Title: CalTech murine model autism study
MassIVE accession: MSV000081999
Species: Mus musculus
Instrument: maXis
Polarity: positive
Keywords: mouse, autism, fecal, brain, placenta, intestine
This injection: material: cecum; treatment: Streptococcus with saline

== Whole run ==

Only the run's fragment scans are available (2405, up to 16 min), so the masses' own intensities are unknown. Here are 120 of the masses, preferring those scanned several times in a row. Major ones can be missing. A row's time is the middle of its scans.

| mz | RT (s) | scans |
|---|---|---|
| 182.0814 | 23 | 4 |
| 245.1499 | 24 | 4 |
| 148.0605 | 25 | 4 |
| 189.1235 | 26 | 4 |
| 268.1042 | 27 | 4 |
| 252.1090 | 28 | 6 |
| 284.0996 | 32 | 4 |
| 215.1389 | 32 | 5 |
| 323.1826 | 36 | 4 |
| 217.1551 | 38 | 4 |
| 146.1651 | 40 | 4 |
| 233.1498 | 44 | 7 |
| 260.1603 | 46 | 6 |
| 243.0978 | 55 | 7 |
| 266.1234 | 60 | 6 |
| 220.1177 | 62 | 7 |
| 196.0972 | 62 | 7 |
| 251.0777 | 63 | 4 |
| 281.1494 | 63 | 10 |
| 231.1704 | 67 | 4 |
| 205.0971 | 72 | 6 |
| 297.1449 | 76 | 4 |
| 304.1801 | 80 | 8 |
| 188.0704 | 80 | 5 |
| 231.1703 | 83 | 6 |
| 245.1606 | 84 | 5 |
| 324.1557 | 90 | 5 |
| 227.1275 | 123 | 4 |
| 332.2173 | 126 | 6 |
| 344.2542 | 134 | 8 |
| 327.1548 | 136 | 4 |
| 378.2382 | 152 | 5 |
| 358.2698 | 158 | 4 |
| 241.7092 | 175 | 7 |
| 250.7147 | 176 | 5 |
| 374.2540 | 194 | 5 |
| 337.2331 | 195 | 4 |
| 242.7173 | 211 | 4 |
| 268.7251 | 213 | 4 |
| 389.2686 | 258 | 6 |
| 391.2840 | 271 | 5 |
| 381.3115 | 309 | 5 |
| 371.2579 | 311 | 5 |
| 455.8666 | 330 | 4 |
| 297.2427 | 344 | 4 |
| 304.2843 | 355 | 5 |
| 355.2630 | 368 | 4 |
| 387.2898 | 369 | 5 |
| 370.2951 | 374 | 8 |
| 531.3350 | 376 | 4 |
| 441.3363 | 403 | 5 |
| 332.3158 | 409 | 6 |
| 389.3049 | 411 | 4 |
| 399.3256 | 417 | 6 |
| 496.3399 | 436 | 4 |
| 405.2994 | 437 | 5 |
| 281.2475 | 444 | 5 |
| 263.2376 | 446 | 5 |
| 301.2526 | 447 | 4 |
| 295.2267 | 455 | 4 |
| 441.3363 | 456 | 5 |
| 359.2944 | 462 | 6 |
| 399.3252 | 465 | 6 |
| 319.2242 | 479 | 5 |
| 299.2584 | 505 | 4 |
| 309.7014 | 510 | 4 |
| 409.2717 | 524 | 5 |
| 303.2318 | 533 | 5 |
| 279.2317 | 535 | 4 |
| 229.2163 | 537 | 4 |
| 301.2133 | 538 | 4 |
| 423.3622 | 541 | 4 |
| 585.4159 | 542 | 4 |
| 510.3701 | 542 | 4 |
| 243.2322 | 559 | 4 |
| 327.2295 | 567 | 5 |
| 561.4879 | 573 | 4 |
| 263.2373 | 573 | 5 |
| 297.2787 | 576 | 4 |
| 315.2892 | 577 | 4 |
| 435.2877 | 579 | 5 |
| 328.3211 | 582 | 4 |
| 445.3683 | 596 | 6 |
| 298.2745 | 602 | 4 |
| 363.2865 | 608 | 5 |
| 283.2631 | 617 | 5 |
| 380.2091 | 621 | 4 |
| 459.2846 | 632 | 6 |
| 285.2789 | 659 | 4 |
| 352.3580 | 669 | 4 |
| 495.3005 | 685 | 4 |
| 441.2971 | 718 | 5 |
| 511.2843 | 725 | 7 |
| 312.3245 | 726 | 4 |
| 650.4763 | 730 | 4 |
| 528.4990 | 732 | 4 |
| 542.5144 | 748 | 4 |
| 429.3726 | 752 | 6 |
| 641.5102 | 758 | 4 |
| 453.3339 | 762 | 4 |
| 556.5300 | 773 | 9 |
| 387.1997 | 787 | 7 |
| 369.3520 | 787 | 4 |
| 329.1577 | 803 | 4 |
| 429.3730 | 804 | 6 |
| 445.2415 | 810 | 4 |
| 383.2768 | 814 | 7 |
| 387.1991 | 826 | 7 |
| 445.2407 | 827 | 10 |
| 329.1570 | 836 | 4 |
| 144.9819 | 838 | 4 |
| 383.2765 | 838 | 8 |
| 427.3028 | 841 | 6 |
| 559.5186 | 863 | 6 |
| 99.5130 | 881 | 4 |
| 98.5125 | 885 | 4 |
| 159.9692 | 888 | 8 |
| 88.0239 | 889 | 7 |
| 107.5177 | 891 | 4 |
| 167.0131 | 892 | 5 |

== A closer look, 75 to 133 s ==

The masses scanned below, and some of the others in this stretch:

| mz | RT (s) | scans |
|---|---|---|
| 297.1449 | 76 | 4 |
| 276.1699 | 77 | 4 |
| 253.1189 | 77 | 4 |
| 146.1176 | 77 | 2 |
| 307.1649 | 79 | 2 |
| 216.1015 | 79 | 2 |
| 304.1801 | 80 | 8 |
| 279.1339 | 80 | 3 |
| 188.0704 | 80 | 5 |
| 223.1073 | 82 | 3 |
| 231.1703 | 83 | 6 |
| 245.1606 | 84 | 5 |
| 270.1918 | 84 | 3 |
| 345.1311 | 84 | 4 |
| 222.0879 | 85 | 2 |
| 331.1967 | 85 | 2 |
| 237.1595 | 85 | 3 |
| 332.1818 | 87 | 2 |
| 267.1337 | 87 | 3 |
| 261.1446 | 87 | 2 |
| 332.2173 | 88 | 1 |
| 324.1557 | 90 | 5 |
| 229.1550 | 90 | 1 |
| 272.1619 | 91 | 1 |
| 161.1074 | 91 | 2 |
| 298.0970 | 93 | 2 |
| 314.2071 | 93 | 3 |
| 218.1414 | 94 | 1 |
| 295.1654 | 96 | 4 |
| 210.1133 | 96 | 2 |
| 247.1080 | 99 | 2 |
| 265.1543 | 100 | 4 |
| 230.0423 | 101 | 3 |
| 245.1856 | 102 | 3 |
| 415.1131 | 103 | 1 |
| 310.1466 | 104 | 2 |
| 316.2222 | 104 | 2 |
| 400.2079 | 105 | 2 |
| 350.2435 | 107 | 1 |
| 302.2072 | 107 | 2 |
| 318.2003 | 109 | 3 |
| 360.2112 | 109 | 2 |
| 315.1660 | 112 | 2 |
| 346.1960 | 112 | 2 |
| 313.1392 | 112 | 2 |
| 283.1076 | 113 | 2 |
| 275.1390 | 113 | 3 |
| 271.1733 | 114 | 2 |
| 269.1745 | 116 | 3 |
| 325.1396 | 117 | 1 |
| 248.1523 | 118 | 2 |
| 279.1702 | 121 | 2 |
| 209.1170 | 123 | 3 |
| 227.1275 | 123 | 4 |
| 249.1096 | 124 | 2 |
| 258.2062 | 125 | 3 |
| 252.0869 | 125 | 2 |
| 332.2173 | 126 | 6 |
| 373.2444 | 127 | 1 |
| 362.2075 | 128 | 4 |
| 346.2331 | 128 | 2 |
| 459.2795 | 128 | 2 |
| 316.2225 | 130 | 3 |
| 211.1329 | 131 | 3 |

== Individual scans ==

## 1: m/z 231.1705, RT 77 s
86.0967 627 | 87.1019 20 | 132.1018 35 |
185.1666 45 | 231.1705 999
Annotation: Tentatively H-Ile-Val-OH, CCC(C)C(N)C(=O)NC(C(=O)O)C(C)C or a related isomer (C11H22N2O3, [M+H]+). (p = 0.51).
Annotated peaks: m/z 86.0967 C5H12N+; m/z 132.1018 C6H14NO2+ (loss of C5H9NO); m/z 231.1705 C11H23N2O3+ precursor

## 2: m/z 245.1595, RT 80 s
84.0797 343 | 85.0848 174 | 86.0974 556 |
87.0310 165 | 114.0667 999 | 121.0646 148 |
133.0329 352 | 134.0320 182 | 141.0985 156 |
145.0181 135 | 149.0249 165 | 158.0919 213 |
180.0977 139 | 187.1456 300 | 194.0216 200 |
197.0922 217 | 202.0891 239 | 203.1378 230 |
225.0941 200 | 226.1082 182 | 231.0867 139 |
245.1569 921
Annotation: Fragments with one fitting formula: 158.0919 C6H12N3O2+.

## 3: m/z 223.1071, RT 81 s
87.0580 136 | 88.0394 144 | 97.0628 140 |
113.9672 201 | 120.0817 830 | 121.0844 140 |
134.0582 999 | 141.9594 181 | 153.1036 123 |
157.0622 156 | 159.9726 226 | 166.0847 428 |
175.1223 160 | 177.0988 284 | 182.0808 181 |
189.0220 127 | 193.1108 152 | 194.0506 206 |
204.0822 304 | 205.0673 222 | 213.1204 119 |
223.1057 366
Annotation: Best ion formula, uncertain: C11H15N2O3+.

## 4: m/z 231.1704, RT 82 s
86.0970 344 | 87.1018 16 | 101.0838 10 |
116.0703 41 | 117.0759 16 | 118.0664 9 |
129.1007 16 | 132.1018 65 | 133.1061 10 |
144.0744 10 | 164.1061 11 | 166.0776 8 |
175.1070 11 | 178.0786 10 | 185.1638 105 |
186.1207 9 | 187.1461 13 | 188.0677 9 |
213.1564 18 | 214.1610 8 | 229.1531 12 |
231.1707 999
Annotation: [M+H]+ of C11H22N2O3; probably ValylIsoleucine, CCC(C)C(NC(=O)C(N)C(C)C)C(=O)O or a near isomer. (p = 0.72). Class: Carboxylic acids and derivatives. A better scan would help confirm this.
Annotated peaks: m/z 86.0970 C5H12N+; m/z 116.0703 C5H10NO2+; m/z 132.1018 C6H14NO2+ (loss of C5H9NO); m/z 231.1707 C11H23N2O3+ precursor

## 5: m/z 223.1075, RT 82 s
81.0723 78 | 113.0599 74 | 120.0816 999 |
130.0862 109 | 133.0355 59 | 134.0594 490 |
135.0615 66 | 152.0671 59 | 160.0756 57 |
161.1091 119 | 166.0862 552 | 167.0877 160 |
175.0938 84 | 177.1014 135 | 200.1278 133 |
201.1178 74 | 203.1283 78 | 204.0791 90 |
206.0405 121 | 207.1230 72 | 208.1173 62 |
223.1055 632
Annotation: Precursor loses CH2O2 to 177.1014. Candidate ion formulas, none certain: C11H15N2O3+ 0.70. The first would be C11H14N2O3 as [M+H]+. Under C11H15N2O3+: peaks explained: 177.1014 C10H13N2O+, 166.0862 C9H12NO2+, 160.0756 C10H10NO+, 134.0594 C8H8NO+, 130.0862 C6H12NO2+, 120.0816 C8H10N+, 113.0599 C6H9O2+. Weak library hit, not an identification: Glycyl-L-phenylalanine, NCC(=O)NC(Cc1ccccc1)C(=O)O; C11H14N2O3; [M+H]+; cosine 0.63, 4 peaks.

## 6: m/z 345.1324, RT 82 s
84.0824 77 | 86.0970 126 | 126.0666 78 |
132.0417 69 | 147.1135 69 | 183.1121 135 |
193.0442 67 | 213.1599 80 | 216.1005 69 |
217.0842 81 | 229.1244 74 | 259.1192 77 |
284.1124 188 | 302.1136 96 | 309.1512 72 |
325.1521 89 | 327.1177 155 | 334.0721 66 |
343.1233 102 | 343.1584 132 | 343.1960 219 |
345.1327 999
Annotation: Fragments with one fitting formula: 86.0970 C5H12N+.

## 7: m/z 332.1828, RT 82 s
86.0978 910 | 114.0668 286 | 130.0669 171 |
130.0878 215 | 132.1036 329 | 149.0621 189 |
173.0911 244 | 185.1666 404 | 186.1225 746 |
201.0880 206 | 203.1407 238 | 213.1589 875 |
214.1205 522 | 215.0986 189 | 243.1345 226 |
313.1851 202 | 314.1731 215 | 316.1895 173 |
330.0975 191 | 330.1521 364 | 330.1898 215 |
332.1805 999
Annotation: Composition C14H26N3O6+; not identified further. A better scan would help confirm this.

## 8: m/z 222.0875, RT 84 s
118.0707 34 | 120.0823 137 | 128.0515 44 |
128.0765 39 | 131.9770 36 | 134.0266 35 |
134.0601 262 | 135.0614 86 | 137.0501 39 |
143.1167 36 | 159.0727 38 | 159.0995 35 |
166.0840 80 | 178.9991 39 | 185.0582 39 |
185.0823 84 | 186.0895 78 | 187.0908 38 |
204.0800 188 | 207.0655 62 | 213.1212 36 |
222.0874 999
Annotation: Best ion formula, uncertain: C10H12N3O3+.

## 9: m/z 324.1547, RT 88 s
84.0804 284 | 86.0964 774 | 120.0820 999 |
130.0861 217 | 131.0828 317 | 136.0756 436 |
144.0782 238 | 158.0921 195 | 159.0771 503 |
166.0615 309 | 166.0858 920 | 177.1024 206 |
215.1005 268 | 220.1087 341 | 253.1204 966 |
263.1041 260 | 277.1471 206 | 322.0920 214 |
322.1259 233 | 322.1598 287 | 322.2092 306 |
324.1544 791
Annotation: Best ion formula, uncertain: C15H22N3O5+. (p = 0.57).
Ranked candidates for C15H21N3O5 [M+H]+: 0.21 Ala-Ser-Phe, CC(N)C(=O)NC(CO)C(=O)NC(Cc1ccccc1)C(=O)O; 0.07 Ser-Ala-Phe, CC(NC(=O)C(N)CO)C(=O)NC(Cc1ccccc1)C(=O)O; 0.05 Thr-Gly-Phe, CC(O)C(N)C(=O)NCC(=O)NC(Cc1ccccc1)C(=O)O; 0.04 Gly-Thr-Phe, CC(O)C(NC(=O)CN)C(=O)NC(Cc1ccccc1)C(=O)O; 0.63 other
Annotated peaks: m/z 84.0804 C5H10N+; m/z 86.0964 C5H12N+; m/z 130.0861 C6H12NO2+; m/z 136.0756 C8H10NO+; m/z 158.0921 C6H12N3O2+; m/z 159.0771 C6H11N2O3+; m/z 166.0615 C7H8N3O2+; m/z 166.0858 C9H12NO2+; m/z 177.1024 C10H13N2O+; m/z 220.1087 C11H14N3O2+; m/z 253.1204 C15H15N3O+•; m/z 263.1041 C13H15N2O4+ (loss of C2H7NO); m/z 324.1544 C15H22N3O5+ precursor

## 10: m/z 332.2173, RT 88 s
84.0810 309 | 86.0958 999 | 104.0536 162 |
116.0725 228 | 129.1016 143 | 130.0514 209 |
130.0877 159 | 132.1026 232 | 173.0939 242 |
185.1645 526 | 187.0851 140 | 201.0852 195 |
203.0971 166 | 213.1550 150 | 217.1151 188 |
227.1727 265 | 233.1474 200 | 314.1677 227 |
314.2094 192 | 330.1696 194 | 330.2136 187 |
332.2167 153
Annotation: Best ion formula, uncertain: C15H30N3O5+.

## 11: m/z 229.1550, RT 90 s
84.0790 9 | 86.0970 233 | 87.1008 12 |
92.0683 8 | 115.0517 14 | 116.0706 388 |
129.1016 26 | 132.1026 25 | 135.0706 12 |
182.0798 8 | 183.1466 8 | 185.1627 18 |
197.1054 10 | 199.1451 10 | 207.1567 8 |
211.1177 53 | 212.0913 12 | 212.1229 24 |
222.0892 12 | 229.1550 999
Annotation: C11H21N2O3+; most likely C11H20N2O3 as [M+H]+. No structure assigned. (p = 0.96). Class: Carboxylic acids and derivatives.
Ranked candidates for C11H20N2O3 [M+H]+: 0.09 H-Ile-Pro-OH, CCC(C)C(N)C(=O)N1CCCC1C(=O)O; 0.09 Leucylproline, CC(C)CC(N)C(=O)N1CCCC1C(=O)O; 0.82 other
Annotated peaks: m/z 86.0970 C5H12N+; m/z 116.0706 C5H10NO2+; m/z 129.1016 C6H13N2O+; m/z 132.1026 C6H14NO2+ (loss of C5H7NO); m/z 229.1550 C11H21N2O3+ precursor

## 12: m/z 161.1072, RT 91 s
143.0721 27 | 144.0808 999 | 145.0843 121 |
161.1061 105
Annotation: C10H13N2+; most likely C10H12N2 as [M+H]+. No structure assigned. (p = 0.97). Class: Indoles and derivatives.
Ranked candidates for C10H12N2 [M+H]+: 0.20 Tryptamine, NCCc1c[nH]c2ccccc12; 0.80 other
Annotated peaks: m/z 144.0808 C10H10N+ (loss of NH3); m/z 161.1061 C10H13N2+ precursor

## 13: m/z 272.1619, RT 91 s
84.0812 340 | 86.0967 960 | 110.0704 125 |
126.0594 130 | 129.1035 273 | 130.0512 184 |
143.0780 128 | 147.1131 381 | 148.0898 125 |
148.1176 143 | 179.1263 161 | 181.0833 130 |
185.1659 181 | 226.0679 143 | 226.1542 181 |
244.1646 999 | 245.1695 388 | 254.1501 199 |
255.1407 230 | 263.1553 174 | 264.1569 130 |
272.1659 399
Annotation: Fragments with one fitting formula: 147.1131 C6H15N2O2+, 86.0967 C5H12N+, 84.0812 C5H10N+.

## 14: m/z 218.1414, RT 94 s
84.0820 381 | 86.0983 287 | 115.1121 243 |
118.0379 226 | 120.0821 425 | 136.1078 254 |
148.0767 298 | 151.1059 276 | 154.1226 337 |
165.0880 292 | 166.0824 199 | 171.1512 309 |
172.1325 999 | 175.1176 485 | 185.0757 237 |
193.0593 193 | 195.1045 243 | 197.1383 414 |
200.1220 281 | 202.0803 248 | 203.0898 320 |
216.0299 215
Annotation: Precursor loses C5H8O4 to 86.0983.

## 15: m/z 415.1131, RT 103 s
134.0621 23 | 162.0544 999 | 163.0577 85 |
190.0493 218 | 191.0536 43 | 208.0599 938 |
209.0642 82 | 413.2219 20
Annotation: Composition C20H19N2O8+; not identified further. (p = 0.98).
Annotated peaks: m/z 162.0544 C9H8NO2+; m/z 190.0493 C10H8NO3+; m/z 208.0599 C10H10NO4+

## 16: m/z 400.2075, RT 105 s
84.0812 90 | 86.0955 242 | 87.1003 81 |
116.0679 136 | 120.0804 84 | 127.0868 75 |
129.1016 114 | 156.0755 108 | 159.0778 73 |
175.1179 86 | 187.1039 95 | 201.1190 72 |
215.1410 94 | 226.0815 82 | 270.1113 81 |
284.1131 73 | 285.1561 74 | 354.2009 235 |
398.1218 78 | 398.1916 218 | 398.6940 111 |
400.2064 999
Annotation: Fragments with one fitting formula: 127.0868 C6H11N2O+, 120.0804 C8H10N+, 84.0812 C5H10N+.

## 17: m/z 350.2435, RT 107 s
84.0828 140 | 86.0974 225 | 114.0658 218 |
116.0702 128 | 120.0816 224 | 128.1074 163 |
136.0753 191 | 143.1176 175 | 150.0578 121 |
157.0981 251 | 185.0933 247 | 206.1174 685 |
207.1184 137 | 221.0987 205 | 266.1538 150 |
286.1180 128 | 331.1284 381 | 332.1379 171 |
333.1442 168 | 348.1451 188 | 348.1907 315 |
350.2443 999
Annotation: Fragments with one fitting formula: 128.1074 C7H14NO+, 120.0816 C8H10N+, 116.0702 C5H10NO2+, 114.0658 C4H8N3O+.

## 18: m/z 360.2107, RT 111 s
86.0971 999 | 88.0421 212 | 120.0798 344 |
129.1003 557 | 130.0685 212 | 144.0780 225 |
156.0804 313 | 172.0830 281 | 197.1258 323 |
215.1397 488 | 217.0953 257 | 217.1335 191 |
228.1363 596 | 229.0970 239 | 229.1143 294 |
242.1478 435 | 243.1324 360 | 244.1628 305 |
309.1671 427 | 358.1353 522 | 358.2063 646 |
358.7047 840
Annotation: Fragments with one fitting formula: 156.0804 C11H10N+, 86.0971 C5H12N+.

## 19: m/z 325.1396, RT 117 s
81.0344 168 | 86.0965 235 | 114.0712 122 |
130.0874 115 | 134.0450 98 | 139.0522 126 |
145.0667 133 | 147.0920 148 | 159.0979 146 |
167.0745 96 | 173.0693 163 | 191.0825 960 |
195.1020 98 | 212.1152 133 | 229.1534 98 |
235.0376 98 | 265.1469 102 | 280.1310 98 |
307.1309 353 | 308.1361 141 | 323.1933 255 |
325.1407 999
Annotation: C15H21N2O6+; most likely C15H20N2O6 as [M+H]+. No structure assigned. (p = 0.76).
Ranked candidates for C15H20N2O6 [M+H]+: 0.35 Quinoxalinedione + 2Methyl +, Cc1cc2[nH]c(=O)c(=O)n(CC(O)C(O)C(O)CO)c2cc1C; 0.09 Cc1cc2[nH]c(=O)c(=O)n(C(O)C(O)C(O)CCO)c2cc1C (in silico); 0.56 other
Annotated peaks: m/z 81.0344 C5H5O+; m/z 86.0965 C5H12N+; m/z 134.0450 C4H8NO4+; m/z 147.0920 C9H11N2+; m/z 191.0825 C10H11N2O2+; m/z 195.1020 C11H15O3+; m/z 212.1152 C10H16N2O3+•; m/z 325.1407 C15H21N2O6+ precursor

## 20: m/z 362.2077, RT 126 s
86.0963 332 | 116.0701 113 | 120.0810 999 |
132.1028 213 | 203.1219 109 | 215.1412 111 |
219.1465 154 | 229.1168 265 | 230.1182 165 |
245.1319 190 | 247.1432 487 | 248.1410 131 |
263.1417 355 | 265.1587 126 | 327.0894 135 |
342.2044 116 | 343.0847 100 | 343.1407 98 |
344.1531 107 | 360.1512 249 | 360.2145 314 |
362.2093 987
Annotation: Best ion formula, uncertain: C19H28N3O4+. (p = 0.71).
Ranked candidates: 0.19 Val-Phe-Pro, CC(C)C(N)C(=O)NC(Cc1ccccc1)C(=O)N1CCCC1C(=O)O as [M+H]+; 0.04 Phe-Thr-Leu, CC(C)CC(NC(=O)C(NC(=O)C(N)Cc1ccccc1)C(C)O)C(=O)O as [M+H-H2O]+; 0.77 other
Annotated peaks: m/z 86.0963 C5H12N+; m/z 116.0701 C5H10NO2+; m/z 120.0810 C8H10N+; m/z 132.1028 C6H14NO2+; m/z 215.1412 C13H17N3+•; m/z 230.1182 C14H16NO2+; m/z 247.1432 C14H19N2O2+; m/z 248.1410 C15H20O3+•; m/z 263.1417 C17H17N3+•; m/z 265.1587 C17H19N3+•; m/z 362.2093 C19H28N3O4+ precursor

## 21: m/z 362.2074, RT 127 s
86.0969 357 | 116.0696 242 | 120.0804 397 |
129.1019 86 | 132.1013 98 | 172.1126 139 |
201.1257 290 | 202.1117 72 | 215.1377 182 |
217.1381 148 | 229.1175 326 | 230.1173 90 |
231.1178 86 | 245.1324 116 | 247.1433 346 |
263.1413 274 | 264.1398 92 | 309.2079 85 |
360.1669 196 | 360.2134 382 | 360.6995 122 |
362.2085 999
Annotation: Best ion formula, uncertain: C19H28N3O4+. (p = 0.58).
Annotated peaks: m/z 86.0969 C5H12N+; m/z 120.0804 C8H10N+; m/z 129.1019 C6H13N2O+; m/z 132.1013 C6H14NO2+; m/z 172.1126 C12H14N+; m/z 201.1257 C12H15N3+•; m/z 229.1175 C10H17N2O4+; m/z 230.1173 C14H16NO2+; m/z 231.1178 C18H15+; m/z 247.1433 C14H19N2O2+; m/z 263.1413 C17H17N3+•; m/z 362.2085 C19H28N3O4+ precursor

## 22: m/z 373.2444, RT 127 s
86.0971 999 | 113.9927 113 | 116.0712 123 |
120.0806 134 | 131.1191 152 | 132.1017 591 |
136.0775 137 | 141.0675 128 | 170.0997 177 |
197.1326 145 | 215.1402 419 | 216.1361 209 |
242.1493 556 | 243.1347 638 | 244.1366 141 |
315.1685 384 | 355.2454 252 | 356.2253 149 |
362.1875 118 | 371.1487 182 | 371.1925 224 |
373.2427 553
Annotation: Best ion formula, uncertain: C17H33N4O5+. (p = 0.63).
Ranked candidates for C17H32N4O5 [M+H]+: 0.13 Leu-Gln-Ile, CCC(C)C(NC(=O)C(CCC(N)=O)NC(=O)C(N)CC(C)C)C(=O)O; 0.10 Leu-Gln-Leu, CC(C)CC(N)C(=O)NC(CCC(N)=O)C(=O)NC(CC(C)C)C(=O)O; 0.05 Ile-Gln-Ile, CCC(C)C(N)C(=O)NC(CCC(N)=O)C(=O)NC(C(=O)O)C(C)CC; 0.72 other
Annotated peaks: m/z 86.0971 C5H12N+; m/z 116.0712 C5H10NO2+; m/z 120.0806 C8H10N+; m/z 132.1017 C6H14NO2+; m/z 197.1326 C15H17+; m/z 215.1402 C10H19N2O3+; m/z 242.1493 C11H20N3O3+; m/z 243.1347 C11H19N2O4+; m/z 373.2427 C17H33N4O5+ precursor

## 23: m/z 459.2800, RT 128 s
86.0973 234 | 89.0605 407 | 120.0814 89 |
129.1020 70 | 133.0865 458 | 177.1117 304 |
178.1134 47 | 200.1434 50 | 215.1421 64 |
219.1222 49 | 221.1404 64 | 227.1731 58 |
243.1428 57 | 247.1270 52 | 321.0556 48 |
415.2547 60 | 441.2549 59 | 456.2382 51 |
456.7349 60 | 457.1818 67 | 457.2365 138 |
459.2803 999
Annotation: Fragments with one fitting formula: 133.0865 C6H13O3+, 120.0814 C8H10N+, 89.0605 C4H9O2+.

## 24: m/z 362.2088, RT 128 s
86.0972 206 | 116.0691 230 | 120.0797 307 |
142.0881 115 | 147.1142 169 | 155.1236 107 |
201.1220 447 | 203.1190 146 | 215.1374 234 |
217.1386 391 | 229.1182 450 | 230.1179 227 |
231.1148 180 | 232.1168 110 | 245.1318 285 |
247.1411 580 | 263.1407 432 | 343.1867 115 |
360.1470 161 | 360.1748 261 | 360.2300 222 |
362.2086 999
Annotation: Best ion formula, uncertain: C19H28N3O4+. A better scan would help confirm this.

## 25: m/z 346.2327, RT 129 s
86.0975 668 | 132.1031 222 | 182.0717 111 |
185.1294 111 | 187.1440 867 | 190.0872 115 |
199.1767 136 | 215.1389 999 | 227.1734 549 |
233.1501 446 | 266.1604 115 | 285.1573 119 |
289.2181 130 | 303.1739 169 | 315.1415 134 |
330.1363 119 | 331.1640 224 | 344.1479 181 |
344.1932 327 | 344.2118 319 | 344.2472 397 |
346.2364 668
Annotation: Unassigned.

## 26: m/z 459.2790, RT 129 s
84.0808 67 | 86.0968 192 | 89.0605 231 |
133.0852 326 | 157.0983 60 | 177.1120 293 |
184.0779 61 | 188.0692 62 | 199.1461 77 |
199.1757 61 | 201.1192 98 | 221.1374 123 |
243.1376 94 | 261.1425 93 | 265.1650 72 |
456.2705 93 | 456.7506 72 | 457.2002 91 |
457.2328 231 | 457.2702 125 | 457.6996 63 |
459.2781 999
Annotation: Fragments with one fitting formula: 89.0605 C4H9O2+, 86.0968 C5H12N+, 84.0808 C5H10N+.

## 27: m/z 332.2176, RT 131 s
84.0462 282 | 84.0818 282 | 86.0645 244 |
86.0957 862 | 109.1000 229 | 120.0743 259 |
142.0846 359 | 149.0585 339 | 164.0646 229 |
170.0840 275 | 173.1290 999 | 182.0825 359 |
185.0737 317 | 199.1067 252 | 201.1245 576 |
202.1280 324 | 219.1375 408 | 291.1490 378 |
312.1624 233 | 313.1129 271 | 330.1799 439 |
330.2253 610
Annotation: Fragments with one fitting formula: 86.0957 C5H12N+.

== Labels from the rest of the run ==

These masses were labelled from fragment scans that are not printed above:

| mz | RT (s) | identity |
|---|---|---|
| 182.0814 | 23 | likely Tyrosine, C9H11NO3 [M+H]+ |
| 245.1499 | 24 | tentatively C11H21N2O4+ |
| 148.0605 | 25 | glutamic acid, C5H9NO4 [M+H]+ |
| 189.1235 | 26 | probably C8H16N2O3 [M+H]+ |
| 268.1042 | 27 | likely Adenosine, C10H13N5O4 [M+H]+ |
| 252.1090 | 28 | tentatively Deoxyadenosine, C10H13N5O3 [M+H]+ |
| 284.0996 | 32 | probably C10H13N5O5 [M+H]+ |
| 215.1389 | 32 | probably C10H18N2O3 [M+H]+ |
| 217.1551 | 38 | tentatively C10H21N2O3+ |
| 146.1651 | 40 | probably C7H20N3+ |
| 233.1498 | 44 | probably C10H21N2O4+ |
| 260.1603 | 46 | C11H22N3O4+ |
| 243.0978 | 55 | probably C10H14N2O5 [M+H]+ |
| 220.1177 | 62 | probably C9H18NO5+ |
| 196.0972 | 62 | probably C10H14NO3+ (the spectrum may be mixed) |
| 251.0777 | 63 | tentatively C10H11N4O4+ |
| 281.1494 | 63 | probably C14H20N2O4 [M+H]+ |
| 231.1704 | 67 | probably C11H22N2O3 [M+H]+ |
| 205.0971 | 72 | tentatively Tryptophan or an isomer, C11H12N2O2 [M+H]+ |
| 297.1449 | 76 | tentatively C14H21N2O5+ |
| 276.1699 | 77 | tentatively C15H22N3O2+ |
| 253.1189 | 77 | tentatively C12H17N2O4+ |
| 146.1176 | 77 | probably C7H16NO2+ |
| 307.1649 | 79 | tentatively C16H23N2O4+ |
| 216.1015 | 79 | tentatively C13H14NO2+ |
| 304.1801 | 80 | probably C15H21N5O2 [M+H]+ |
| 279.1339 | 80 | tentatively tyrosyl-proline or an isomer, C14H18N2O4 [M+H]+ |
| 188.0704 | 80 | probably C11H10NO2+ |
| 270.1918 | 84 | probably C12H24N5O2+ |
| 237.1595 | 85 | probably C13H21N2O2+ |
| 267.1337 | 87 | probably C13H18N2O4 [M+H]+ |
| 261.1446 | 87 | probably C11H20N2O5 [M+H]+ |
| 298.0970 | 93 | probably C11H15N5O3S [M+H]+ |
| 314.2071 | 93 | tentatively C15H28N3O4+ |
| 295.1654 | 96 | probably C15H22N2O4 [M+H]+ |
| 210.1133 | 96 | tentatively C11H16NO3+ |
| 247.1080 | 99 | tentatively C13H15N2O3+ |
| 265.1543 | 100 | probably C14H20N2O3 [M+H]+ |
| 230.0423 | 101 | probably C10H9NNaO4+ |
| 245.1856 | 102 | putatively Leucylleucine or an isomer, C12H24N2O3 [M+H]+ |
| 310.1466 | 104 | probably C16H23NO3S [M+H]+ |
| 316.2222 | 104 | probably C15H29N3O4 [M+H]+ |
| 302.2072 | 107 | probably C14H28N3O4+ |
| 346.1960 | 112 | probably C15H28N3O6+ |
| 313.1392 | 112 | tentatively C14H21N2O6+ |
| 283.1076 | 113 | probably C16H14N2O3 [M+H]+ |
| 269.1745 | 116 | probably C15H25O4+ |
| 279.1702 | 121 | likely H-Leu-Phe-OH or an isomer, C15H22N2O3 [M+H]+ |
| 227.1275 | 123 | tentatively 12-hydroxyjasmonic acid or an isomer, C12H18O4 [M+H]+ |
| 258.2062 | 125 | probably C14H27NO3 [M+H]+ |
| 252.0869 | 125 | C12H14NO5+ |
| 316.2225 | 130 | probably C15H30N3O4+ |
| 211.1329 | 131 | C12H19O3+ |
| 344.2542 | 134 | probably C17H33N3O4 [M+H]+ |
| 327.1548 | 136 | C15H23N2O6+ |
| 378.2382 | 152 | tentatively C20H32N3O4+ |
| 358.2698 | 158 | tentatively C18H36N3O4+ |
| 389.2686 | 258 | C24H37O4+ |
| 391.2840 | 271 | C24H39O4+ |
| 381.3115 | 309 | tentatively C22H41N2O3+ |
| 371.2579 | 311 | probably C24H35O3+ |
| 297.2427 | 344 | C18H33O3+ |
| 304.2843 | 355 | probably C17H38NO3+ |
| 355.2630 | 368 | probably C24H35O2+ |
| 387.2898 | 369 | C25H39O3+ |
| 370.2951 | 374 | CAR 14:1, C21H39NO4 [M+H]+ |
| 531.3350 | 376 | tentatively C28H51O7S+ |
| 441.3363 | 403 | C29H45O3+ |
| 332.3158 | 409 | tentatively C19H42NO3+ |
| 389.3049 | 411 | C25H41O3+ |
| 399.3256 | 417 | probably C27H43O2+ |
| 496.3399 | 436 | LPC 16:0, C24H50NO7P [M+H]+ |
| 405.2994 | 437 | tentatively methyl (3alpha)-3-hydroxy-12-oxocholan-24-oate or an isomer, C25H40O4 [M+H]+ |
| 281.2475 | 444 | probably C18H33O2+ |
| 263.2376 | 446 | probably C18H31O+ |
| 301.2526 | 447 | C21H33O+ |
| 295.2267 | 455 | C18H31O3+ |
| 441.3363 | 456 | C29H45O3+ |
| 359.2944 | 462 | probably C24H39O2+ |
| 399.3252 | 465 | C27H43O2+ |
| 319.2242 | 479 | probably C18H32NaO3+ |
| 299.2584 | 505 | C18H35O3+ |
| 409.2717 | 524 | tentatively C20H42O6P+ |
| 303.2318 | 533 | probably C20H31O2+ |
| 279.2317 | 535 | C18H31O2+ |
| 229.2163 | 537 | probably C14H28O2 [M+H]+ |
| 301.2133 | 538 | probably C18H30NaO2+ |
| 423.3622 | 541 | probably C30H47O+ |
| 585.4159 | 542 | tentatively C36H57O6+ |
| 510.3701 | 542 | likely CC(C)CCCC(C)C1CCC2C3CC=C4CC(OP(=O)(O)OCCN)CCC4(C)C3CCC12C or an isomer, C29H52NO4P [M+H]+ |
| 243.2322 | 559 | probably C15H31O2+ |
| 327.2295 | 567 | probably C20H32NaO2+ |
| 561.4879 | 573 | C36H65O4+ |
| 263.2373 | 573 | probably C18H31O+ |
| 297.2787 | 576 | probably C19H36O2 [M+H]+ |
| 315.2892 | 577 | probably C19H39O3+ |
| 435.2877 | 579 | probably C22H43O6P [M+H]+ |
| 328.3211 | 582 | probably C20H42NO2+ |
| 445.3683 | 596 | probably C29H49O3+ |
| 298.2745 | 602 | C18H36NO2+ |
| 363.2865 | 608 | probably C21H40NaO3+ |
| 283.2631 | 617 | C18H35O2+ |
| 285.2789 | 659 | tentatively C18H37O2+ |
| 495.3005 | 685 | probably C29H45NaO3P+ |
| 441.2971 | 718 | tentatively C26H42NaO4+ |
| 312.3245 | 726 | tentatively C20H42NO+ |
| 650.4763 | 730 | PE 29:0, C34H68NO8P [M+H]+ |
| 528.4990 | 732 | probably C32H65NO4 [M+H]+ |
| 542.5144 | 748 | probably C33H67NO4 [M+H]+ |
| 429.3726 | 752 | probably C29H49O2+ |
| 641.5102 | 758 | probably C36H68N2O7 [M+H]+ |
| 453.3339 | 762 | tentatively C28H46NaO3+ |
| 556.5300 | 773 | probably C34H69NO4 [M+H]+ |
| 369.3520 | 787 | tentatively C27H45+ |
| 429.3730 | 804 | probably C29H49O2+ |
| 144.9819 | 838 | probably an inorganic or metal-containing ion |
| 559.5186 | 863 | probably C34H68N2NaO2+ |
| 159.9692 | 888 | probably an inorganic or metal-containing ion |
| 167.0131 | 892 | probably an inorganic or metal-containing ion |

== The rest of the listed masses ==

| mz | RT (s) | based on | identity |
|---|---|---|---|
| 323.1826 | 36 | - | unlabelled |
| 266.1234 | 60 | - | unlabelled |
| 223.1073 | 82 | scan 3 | tentatively C11H15N2O3+ |
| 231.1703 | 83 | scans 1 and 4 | likely ValylIsoleucine or an isomer, C11H22N2O3 [M+H]+ |
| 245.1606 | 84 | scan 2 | unlabelled |
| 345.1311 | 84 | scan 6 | unlabelled |
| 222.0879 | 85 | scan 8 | tentatively C10H12N3O3+ |
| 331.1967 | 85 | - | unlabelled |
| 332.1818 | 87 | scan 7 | probably C14H26N3O6+ |
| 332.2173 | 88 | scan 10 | tentatively C15H30N3O5+ |
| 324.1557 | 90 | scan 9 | tentatively C15H22N3O5+ |
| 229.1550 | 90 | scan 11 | probably C11H20N2O3 [M+H]+ |
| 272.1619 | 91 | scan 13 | unlabelled |
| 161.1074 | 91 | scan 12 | probably C10H12N2 [M+H]+ |
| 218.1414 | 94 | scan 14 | unlabelled |
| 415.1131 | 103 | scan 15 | C20H19N2O8+ |
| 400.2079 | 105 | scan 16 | unlabelled |
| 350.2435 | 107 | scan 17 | unlabelled |
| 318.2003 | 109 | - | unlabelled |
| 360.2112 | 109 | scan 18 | unlabelled |
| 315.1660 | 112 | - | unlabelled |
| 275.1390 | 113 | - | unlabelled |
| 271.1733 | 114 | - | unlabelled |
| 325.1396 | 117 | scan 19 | probably C15H20N2O6 [M+H]+ |
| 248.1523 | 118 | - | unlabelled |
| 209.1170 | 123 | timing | probably [M+H-H2O]+ of the molecule that gives 227.1275 (tentatively 12-hydroxyjasmonic acid or an isomer) |
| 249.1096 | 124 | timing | probably [M+Na]+ of the molecule that gives 227.1275 (tentatively 12-hydroxyjasmonic acid or an isomer) |
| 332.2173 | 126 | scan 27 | unlabelled |
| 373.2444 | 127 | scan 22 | tentatively C17H33N4O5+ |
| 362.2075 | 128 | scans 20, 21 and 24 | tentatively C19H28N3O4+ |
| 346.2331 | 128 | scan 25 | unlabelled |
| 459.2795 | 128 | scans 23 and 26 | unlabelled |
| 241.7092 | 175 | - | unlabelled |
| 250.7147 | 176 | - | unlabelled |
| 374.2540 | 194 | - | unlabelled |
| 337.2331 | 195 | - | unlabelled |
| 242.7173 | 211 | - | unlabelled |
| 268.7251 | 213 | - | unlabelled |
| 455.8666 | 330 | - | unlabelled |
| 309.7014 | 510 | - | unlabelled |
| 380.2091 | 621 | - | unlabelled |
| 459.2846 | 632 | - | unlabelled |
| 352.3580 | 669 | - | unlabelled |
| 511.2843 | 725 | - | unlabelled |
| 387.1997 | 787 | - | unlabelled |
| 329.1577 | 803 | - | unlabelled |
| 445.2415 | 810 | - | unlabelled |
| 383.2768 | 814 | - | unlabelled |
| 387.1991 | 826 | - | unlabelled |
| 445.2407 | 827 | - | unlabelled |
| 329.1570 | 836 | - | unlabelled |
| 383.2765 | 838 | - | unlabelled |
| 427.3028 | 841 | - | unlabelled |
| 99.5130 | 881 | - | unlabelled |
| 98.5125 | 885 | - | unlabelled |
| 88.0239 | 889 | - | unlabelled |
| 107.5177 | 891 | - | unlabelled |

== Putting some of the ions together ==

- At 123 s, 3 masses probably come from one molecule, tentatively 12-hydroxyjasmonic acid or an isomer (C12H18O4): 227.1275 [M+H]+, 249.1096 [M+Na]+ and 209.1170 [M+H-H2O]+.